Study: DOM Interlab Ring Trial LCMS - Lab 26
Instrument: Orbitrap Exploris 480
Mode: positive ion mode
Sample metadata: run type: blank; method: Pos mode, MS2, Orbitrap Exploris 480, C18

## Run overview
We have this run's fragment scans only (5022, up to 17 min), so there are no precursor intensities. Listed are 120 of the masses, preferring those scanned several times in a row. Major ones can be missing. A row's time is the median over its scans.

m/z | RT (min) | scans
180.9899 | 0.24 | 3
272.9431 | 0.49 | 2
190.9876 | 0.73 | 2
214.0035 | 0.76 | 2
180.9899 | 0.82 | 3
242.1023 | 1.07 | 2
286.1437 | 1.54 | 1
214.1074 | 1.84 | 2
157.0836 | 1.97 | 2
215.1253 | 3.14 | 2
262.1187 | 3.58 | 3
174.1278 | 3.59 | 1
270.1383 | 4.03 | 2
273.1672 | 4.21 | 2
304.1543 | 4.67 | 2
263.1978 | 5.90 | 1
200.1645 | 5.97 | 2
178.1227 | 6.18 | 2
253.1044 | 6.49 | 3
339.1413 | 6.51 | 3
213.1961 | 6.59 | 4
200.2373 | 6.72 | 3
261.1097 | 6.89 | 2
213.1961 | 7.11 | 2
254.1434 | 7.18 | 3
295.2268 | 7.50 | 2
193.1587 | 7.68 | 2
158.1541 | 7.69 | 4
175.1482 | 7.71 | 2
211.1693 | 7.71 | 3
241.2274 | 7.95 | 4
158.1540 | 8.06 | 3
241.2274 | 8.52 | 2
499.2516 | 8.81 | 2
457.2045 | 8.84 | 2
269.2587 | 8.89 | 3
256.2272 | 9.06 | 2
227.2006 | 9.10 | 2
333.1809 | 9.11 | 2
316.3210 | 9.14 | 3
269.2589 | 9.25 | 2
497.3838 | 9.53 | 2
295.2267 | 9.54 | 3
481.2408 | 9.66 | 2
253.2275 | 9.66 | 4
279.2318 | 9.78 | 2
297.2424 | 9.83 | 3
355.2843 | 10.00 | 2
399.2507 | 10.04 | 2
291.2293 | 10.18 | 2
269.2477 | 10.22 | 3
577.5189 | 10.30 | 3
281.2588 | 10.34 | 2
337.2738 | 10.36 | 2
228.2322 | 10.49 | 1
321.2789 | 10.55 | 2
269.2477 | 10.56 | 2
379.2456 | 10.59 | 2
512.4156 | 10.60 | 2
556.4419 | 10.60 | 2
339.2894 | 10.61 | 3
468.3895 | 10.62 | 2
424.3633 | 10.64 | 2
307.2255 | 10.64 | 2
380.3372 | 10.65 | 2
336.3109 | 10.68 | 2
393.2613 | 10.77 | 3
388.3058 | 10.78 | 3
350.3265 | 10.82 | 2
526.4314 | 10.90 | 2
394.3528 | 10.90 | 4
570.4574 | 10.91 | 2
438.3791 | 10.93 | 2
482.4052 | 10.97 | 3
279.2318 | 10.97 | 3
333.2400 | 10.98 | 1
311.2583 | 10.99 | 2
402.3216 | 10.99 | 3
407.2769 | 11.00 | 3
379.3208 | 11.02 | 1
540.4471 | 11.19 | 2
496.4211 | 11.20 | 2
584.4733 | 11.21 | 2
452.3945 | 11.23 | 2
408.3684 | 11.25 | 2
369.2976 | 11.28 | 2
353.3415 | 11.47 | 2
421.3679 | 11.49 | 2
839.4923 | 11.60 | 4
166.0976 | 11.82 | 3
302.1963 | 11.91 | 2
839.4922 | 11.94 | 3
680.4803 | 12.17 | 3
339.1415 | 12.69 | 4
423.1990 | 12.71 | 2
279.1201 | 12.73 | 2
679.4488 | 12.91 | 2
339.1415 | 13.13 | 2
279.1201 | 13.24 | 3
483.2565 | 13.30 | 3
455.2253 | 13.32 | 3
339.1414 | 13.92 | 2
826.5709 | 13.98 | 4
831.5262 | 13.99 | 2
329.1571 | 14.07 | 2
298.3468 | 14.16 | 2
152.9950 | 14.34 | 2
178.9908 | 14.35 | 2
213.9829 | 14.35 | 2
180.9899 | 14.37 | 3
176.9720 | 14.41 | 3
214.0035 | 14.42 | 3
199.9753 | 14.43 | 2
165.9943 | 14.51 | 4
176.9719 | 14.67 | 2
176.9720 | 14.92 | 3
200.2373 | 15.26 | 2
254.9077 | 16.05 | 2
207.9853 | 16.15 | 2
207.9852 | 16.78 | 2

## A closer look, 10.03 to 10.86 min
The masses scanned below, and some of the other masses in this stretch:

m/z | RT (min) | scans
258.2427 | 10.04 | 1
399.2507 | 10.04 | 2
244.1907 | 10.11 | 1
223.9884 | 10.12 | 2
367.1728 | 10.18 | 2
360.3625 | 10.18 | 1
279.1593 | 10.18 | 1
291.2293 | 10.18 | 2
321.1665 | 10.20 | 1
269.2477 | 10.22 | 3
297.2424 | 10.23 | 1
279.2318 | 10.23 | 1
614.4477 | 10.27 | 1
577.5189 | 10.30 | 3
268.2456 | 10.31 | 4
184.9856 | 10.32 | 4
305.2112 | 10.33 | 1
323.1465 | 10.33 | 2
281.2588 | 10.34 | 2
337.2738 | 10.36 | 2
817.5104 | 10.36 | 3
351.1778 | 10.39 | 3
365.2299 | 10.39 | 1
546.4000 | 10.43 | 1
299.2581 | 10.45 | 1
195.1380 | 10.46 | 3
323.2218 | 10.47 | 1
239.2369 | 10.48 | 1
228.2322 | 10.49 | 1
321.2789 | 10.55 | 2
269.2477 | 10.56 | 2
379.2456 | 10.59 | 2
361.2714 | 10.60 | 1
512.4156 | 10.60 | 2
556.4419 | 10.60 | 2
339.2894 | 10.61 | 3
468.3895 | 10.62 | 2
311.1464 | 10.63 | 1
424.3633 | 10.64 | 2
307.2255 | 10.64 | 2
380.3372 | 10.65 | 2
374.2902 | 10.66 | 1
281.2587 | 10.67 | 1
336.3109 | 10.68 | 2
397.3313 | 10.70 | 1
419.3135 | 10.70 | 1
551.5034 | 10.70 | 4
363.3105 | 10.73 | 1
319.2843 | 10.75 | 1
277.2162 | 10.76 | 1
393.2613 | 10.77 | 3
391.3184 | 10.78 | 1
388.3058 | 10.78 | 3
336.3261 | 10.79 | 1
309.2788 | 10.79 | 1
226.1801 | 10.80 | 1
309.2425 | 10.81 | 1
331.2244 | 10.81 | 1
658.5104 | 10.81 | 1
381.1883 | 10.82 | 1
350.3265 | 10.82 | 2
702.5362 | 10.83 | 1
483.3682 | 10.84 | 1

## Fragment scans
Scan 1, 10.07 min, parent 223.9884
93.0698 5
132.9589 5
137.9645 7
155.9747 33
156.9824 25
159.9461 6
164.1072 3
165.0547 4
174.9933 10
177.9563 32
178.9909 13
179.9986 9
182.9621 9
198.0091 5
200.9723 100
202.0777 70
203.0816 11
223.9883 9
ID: Likely metal adduct ion.

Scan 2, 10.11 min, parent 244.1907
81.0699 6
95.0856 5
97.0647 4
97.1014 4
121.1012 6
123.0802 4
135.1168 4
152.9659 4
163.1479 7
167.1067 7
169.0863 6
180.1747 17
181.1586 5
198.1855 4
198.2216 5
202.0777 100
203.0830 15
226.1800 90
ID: C13H26NO3+; most likely C13H25NO3 as [M+H]+. No structure assigned. Much of the strong signal is not assigned to this ion.

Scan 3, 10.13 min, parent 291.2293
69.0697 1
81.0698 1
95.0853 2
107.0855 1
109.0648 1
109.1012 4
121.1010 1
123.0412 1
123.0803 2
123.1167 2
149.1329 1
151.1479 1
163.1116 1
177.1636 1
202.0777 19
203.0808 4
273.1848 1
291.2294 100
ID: Ion formula C17H32NaO2+; adduct and structure open. Another ion of the same compound would help confirm this.

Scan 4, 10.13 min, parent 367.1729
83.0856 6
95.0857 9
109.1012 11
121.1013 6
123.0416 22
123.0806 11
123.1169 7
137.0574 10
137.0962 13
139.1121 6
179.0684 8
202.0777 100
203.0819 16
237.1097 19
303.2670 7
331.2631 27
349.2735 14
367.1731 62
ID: C17H28NaO7+; most likely C17H28O7 as [M+Na]+. No structure assigned.

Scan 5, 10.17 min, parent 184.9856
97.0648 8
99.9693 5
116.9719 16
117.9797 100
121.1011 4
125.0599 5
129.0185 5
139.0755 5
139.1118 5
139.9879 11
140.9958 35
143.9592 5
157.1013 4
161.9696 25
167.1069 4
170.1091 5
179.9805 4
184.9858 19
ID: Likely inorganic or metal-containing ion.

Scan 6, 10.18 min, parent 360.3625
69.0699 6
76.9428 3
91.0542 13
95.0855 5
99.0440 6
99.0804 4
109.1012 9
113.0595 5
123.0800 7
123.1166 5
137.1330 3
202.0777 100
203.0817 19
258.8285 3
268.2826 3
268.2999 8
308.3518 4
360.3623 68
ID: Small ions: 113.0595 C6H9O2+, 109.1012 C8H13+, 99.0440 C5H7O2+, 91.0542 C7H7+, 69.0699 C5H9+. No confident formula. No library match.

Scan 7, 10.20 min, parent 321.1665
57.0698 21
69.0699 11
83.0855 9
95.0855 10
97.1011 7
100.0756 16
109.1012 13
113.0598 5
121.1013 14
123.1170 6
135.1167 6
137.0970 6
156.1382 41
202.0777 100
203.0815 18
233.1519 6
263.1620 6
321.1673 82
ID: Best ion formula, uncertain: C16H26NaO5+. The call may need more than this one scan.

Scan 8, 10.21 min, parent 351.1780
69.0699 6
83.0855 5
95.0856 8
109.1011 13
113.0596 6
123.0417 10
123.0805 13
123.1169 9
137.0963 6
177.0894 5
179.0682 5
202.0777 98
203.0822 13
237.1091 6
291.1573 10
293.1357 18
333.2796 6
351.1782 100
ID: Best ion formula, uncertain: C17H28NaO6+.

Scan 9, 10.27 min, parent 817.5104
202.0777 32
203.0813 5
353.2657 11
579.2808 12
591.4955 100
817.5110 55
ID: Tentatively the lipid SQDG 32:0 (C41H78O12S, [M+Na]+).
Assigned peaks:
353.2657 C19H38NaO4+
579.2808 C25H48NaO11S+
591.4955 C35H68NaO5+
817.5110 precursor

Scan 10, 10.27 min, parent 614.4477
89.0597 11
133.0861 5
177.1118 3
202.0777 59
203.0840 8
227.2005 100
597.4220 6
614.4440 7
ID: Tentatively CCCCCCCCCCCC(=O)OCCOCCOCCOCCOCCOCCOCCOCCOCCO or a related isomer (C30H60O11, [M+NH4]+).
Assigned peaks:
89.0597 C4H9O2+
133.0861 C6H13O3+
227.2005 C14H27O2+
597.4220 C30H61O11+
614.4440 precursor

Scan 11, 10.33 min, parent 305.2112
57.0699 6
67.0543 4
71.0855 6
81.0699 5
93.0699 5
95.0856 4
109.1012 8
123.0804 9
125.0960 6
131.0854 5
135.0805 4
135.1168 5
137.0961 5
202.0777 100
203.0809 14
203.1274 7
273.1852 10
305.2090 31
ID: C19H29O3+; most likely C19H28O3 as [M+H]+. No structure assigned.

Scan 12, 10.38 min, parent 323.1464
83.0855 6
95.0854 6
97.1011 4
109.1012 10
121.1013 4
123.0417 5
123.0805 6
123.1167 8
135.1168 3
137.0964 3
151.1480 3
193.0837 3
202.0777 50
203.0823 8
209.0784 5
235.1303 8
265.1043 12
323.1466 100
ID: Best ion formula, uncertain: C15H24NaO6+.

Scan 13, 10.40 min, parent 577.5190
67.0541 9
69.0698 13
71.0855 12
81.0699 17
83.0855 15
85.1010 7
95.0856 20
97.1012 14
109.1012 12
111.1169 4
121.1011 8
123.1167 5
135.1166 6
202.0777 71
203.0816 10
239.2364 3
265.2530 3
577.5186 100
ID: Best ion formula, uncertain: C37H69O4+.
Assigned peaks:
67.0541 C5H7+
69.0698 C5H9+
71.0855 C5H11+
81.0699 C6H9+
83.0855 C6H11+
85.1010 C6H13+
95.0856 C7H11+
97.1012 C7H13+
109.1012 C8H13+
111.1169 C8H15+
121.1011 C9H13+
123.1167 C9H15+
135.1166 C10H15+
239.2364 C16H31O+
265.2530 C18H33O+
577.5186 precursor

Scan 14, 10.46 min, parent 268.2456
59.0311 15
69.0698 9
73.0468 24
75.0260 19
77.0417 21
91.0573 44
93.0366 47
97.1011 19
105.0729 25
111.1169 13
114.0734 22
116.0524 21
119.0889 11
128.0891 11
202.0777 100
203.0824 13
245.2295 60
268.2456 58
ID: No confident formula. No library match.

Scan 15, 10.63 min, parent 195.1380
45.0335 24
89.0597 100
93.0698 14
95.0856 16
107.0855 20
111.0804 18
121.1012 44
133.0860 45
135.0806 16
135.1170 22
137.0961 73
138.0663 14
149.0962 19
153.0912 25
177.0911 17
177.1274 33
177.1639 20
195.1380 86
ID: C12H19O2+; most likely C12H18O2 as [M+H]+. No structure assigned.
Assigned peaks:
45.0335 C2H5O+
93.0698 C7H9+
95.0856 C7H11+
107.0855 C8H11+
111.0804 C7H11O+
121.1012 C9H13+
135.0806 C9H11O+
135.1170 C10H15+
137.0961 C9H13O+
149.0962 C10H13O+
153.0912 C9H13O2+
177.1274 C12H17O+
195.1380 precursor

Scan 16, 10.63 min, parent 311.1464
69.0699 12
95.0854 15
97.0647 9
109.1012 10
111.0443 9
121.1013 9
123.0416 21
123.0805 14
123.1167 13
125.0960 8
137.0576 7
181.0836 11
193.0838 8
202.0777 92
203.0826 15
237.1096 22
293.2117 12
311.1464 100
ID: Best ion formula, uncertain: C14H24NaO6+.

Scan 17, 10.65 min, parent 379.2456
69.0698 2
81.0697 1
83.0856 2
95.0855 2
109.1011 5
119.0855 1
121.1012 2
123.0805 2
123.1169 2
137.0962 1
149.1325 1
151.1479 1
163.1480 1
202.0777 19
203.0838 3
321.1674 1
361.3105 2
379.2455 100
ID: Ion formula C20H36NaO5+; adduct and structure open. Another ion of the same compound would help confirm this.

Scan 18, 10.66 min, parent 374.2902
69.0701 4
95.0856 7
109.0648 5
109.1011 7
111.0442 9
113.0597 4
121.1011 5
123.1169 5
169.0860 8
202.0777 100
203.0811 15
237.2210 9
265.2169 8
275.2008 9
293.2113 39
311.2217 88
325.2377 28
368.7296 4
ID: C20H40NO5+; most likely C20H36O5 as [M+NH4]+. No structure assigned.
Assigned peaks:
95.0856 C7H11+
109.0648 C7H9O+
109.1011 C8H13+
111.0442 C6H7O2+
121.1011 C9H13+
123.1169 C9H15+
169.0860 C9H13O3+
237.2210 C16H29O+
265.2169 C17H29O2+
275.2008 C18H27O2+
293.2113 C18H29O3+
311.2217 C18H31O4+
325.2377 C19H33O4+

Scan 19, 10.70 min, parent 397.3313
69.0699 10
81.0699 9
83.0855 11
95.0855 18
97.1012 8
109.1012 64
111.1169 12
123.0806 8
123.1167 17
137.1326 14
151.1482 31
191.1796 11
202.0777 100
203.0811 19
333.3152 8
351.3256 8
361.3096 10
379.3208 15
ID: C24H45O4+; most likely C24H44O4 as [M+H]+. No structure assigned.
Assigned peaks:
69.0699 C5H9+
81.0699 C6H9+
83.0855 C6H11+
95.0855 C7H11+
97.1012 C7H13+
109.1012 C8H13+
111.1169 C8H15+
123.1167 C9H15+
137.1326 C10H17+
151.1482 C11H19+
191.1796 C14H23+
333.3152 C23H41O+
351.3256 C23H43O2+
361.3096 C24H41O2+
379.3208 C24H43O3+

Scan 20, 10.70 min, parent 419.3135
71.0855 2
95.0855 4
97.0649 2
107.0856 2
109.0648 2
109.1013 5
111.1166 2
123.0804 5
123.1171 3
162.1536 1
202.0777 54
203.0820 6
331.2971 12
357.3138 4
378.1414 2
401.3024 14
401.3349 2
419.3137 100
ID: Appears at about the same time as scan 19, and the two masses fit one molecule, C24H44O4, as [M+H]+ there and [M+Na]+ here. The ion is then C24H44NaO4+.

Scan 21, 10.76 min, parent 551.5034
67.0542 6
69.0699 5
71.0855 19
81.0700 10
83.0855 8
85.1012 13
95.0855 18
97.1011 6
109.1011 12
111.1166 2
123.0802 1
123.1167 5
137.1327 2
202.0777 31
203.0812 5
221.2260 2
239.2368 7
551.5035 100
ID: Best ion formula, uncertain: C35H67O4+. The call may need more than this one scan.
Assigned peaks:
67.0542 C5H7+
69.0699 C5H9+
71.0855 C5H11+
81.0700 C6H9+
83.0855 C6H11+
85.1012 C6H13+
95.0855 C7H11+
97.1011 C7H13+
109.1011 C8H13+
111.1166 C8H15+
123.1167 C9H15+
137.1327 C10H17+
221.2260 C16H29+
239.2368 C16H31O+
551.5035 precursor

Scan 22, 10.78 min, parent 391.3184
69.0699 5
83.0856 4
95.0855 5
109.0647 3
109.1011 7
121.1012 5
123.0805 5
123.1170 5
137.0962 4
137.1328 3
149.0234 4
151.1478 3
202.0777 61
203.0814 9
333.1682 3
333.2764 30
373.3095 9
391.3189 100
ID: Small ions: 137.0962 C9H13O+, 123.1170 C9H15+, 121.1012 C9H13+, 109.1011 C8H13+, 95.0855 C7H11+, 83.0856 C6H11+, 69.0699 C5H9+. Candidate ion formulas, none certain: C23H44NaO3+ 0.25. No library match.

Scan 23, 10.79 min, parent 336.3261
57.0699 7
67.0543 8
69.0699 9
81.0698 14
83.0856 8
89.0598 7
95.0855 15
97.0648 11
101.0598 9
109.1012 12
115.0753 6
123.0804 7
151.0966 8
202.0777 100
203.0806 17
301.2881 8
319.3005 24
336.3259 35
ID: Best ion formula, uncertain: C22H42NO+. The call may need more than this one scan.

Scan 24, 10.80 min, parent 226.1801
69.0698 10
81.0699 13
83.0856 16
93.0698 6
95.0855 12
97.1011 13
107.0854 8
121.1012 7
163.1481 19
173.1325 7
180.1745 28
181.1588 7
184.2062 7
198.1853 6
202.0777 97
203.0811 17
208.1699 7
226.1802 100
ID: Ion formula C13H24NO2+; adduct and structure open.

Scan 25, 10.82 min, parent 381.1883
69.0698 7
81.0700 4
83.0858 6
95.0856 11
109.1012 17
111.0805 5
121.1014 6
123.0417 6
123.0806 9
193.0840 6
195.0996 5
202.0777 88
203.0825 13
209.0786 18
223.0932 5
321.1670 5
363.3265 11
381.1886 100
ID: Best ion formula, uncertain: C18H30NaO7+.

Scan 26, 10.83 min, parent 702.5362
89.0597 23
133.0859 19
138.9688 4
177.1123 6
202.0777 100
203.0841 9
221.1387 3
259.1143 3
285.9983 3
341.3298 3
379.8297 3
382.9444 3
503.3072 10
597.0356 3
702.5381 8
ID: Best ion formula, uncertain: C35H76NO12+. The call may need more than this one scan.
Assigned peaks:
89.0597 C4H9O2+
133.0859 C6H13O3+
177.1123 C8H17O4+
503.3072 C22H47O12+
702.5381 precursor
Chance of each structure for C35H72O12 [M+NH4]+:
CCCCCCCCCCCCCOCCOCCOCCOCCOCCOCCOCCOCCOCCOCCOCCO 0.28
CC(C)CCCCCCCCCCOCCOCCOCCOCCOCCOCCOCCOCCOCCOCCOCCO 0.05
other 0.67

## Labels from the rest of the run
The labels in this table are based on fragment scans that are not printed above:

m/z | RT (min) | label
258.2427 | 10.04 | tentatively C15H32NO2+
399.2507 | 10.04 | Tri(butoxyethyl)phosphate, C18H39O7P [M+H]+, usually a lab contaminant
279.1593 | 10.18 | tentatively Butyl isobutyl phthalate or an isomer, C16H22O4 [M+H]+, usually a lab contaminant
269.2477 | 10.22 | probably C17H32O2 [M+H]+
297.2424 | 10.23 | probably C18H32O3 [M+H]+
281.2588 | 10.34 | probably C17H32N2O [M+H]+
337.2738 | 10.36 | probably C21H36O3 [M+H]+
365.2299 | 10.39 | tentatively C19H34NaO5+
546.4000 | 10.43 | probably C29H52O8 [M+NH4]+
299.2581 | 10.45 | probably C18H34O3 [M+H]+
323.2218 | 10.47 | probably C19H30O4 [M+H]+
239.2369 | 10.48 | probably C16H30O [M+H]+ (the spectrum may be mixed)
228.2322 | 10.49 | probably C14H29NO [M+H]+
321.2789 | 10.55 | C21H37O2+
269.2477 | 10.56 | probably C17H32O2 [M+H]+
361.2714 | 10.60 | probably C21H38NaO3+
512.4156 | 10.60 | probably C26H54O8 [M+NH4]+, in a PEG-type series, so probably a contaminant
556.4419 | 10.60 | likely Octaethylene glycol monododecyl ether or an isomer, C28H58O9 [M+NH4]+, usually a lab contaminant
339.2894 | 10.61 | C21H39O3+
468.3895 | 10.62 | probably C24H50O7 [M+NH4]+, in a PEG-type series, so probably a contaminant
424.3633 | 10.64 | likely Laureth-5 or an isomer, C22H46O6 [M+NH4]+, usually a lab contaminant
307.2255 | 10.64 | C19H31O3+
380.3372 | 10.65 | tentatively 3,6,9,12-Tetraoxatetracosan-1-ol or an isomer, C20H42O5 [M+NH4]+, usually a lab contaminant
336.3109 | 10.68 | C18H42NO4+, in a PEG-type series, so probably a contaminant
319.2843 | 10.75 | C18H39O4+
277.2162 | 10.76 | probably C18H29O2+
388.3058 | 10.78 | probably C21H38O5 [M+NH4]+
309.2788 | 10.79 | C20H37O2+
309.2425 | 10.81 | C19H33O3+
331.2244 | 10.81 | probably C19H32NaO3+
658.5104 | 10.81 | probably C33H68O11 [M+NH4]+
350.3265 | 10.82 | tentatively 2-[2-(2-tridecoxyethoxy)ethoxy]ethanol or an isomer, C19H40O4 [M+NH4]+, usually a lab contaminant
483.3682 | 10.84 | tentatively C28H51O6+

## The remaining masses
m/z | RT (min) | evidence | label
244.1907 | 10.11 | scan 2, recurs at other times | probably C13H25NO3 [M+H]+ (the spectrum may be mixed) (perhaps background, or a peak's tail)
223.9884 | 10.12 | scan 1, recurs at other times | probably a metal adduct ion (perhaps background, or a peak's tail)
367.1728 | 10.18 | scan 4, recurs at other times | probably C17H28O7 [M+Na]+ (perhaps background, or a peak's tail)
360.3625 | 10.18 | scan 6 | not assigned
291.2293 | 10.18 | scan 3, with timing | probably [M+Na]+ of the molecule that gives 269.2477 (C17H32O2)
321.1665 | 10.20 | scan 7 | tentatively C16H26NaO5+
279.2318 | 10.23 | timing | probably [M+H-H2O]+ of the molecule that gives 297.2424 (C18H32O3)
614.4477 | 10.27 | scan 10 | tentatively CCCCCCCCCCCC(=O)OCCOCCOCCOCCOCCOCCOCCOCCOCCO or an isomer, C30H60O11 [M+NH4]+, usually a lab contaminant
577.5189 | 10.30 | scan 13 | tentatively C37H69O4+
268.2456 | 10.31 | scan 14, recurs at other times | not assigned (perhaps background, or a peak's tail)
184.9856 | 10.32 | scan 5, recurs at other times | probably an inorganic or metal-containing ion (perhaps background, or a peak's tail)
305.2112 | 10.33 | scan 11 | probably C19H28O3 [M+H]+
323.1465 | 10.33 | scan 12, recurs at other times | tentatively C15H24NaO6+ (perhaps background, or a peak's tail)
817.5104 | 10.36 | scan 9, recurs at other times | tentatively SQDG 32:0, C41H78O12S [M+Na]+ (perhaps background, or a peak's tail)
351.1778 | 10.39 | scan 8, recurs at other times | tentatively C17H28NaO6+ (perhaps background, or a peak's tail)
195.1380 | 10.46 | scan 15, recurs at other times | probably C12H18O2 [M+H]+ (perhaps background, or a peak's tail)
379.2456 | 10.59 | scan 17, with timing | probably [M+Na]+ of the molecule that gives 374.2902 (C20H36O5)
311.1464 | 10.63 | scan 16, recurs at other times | tentatively C14H24NaO6+ (perhaps background, or a peak's tail)
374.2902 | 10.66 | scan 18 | probably C20H36O5 [M+NH4]+
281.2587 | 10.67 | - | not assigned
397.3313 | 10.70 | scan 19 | probably C24H44O4 [M+H]+
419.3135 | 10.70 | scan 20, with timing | probably [M+Na]+ of the molecule that gives 397.3313 (C24H44O4)
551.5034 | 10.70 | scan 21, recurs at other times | tentatively C35H67O4+ (perhaps background, or a peak's tail)
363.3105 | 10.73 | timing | probably [M+H]+ of the molecule that gives 380.3372 (tentatively 3,6,9,12-Tetraoxatetracosan-1-ol or an isomer), usually a lab contaminant
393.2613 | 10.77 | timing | probably [M+Na]+ of the molecule that gives 388.3058 (C21H38O5)
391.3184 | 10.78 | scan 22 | not assigned
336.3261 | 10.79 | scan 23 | tentatively C22H42NO+
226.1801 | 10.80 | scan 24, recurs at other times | probably C13H24NO2+ (perhaps background, or a peak's tail)
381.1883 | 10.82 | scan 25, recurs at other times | tentatively C18H30NaO7+ (perhaps background, or a peak's tail)
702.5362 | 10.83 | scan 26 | tentatively C35H76NO12+

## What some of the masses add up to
- At 10.22 min, 2 masses probably come from one molecule, C17H32O2: 269.2477 [M+H]+ and 291.2293 [M+Na]+.
- At 10.23 min, 2 masses probably come from one molecule, C18H32O3: 297.2424 [M+H]+ and 279.2318 [M+H-H2O]+.
- At 10.65 min, 2 masses probably come from one molecule, tentatively 3,6,9,12-Tetraoxatetracosan-1-ol or an isomer (C20H42O5), usually a lab contaminant: 380.3372 [M+NH4]+ and 363.3105 [M+H]+.
- At 10.66 min, 2 masses probably come from one molecule, C20H36O5: 374.2902 [M+NH4]+ and 379.2456 [M+Na]+.
- At 10.70 min, 2 masses probably come from one molecule, C24H44O4: 397.3313 [M+H]+ and 419.3135 [M+Na]+.
- At 10.78 min, 2 masses probably come from one molecule, C21H38O5: 388.3058 [M+NH4]+ and 393.2613 [M+Na]+.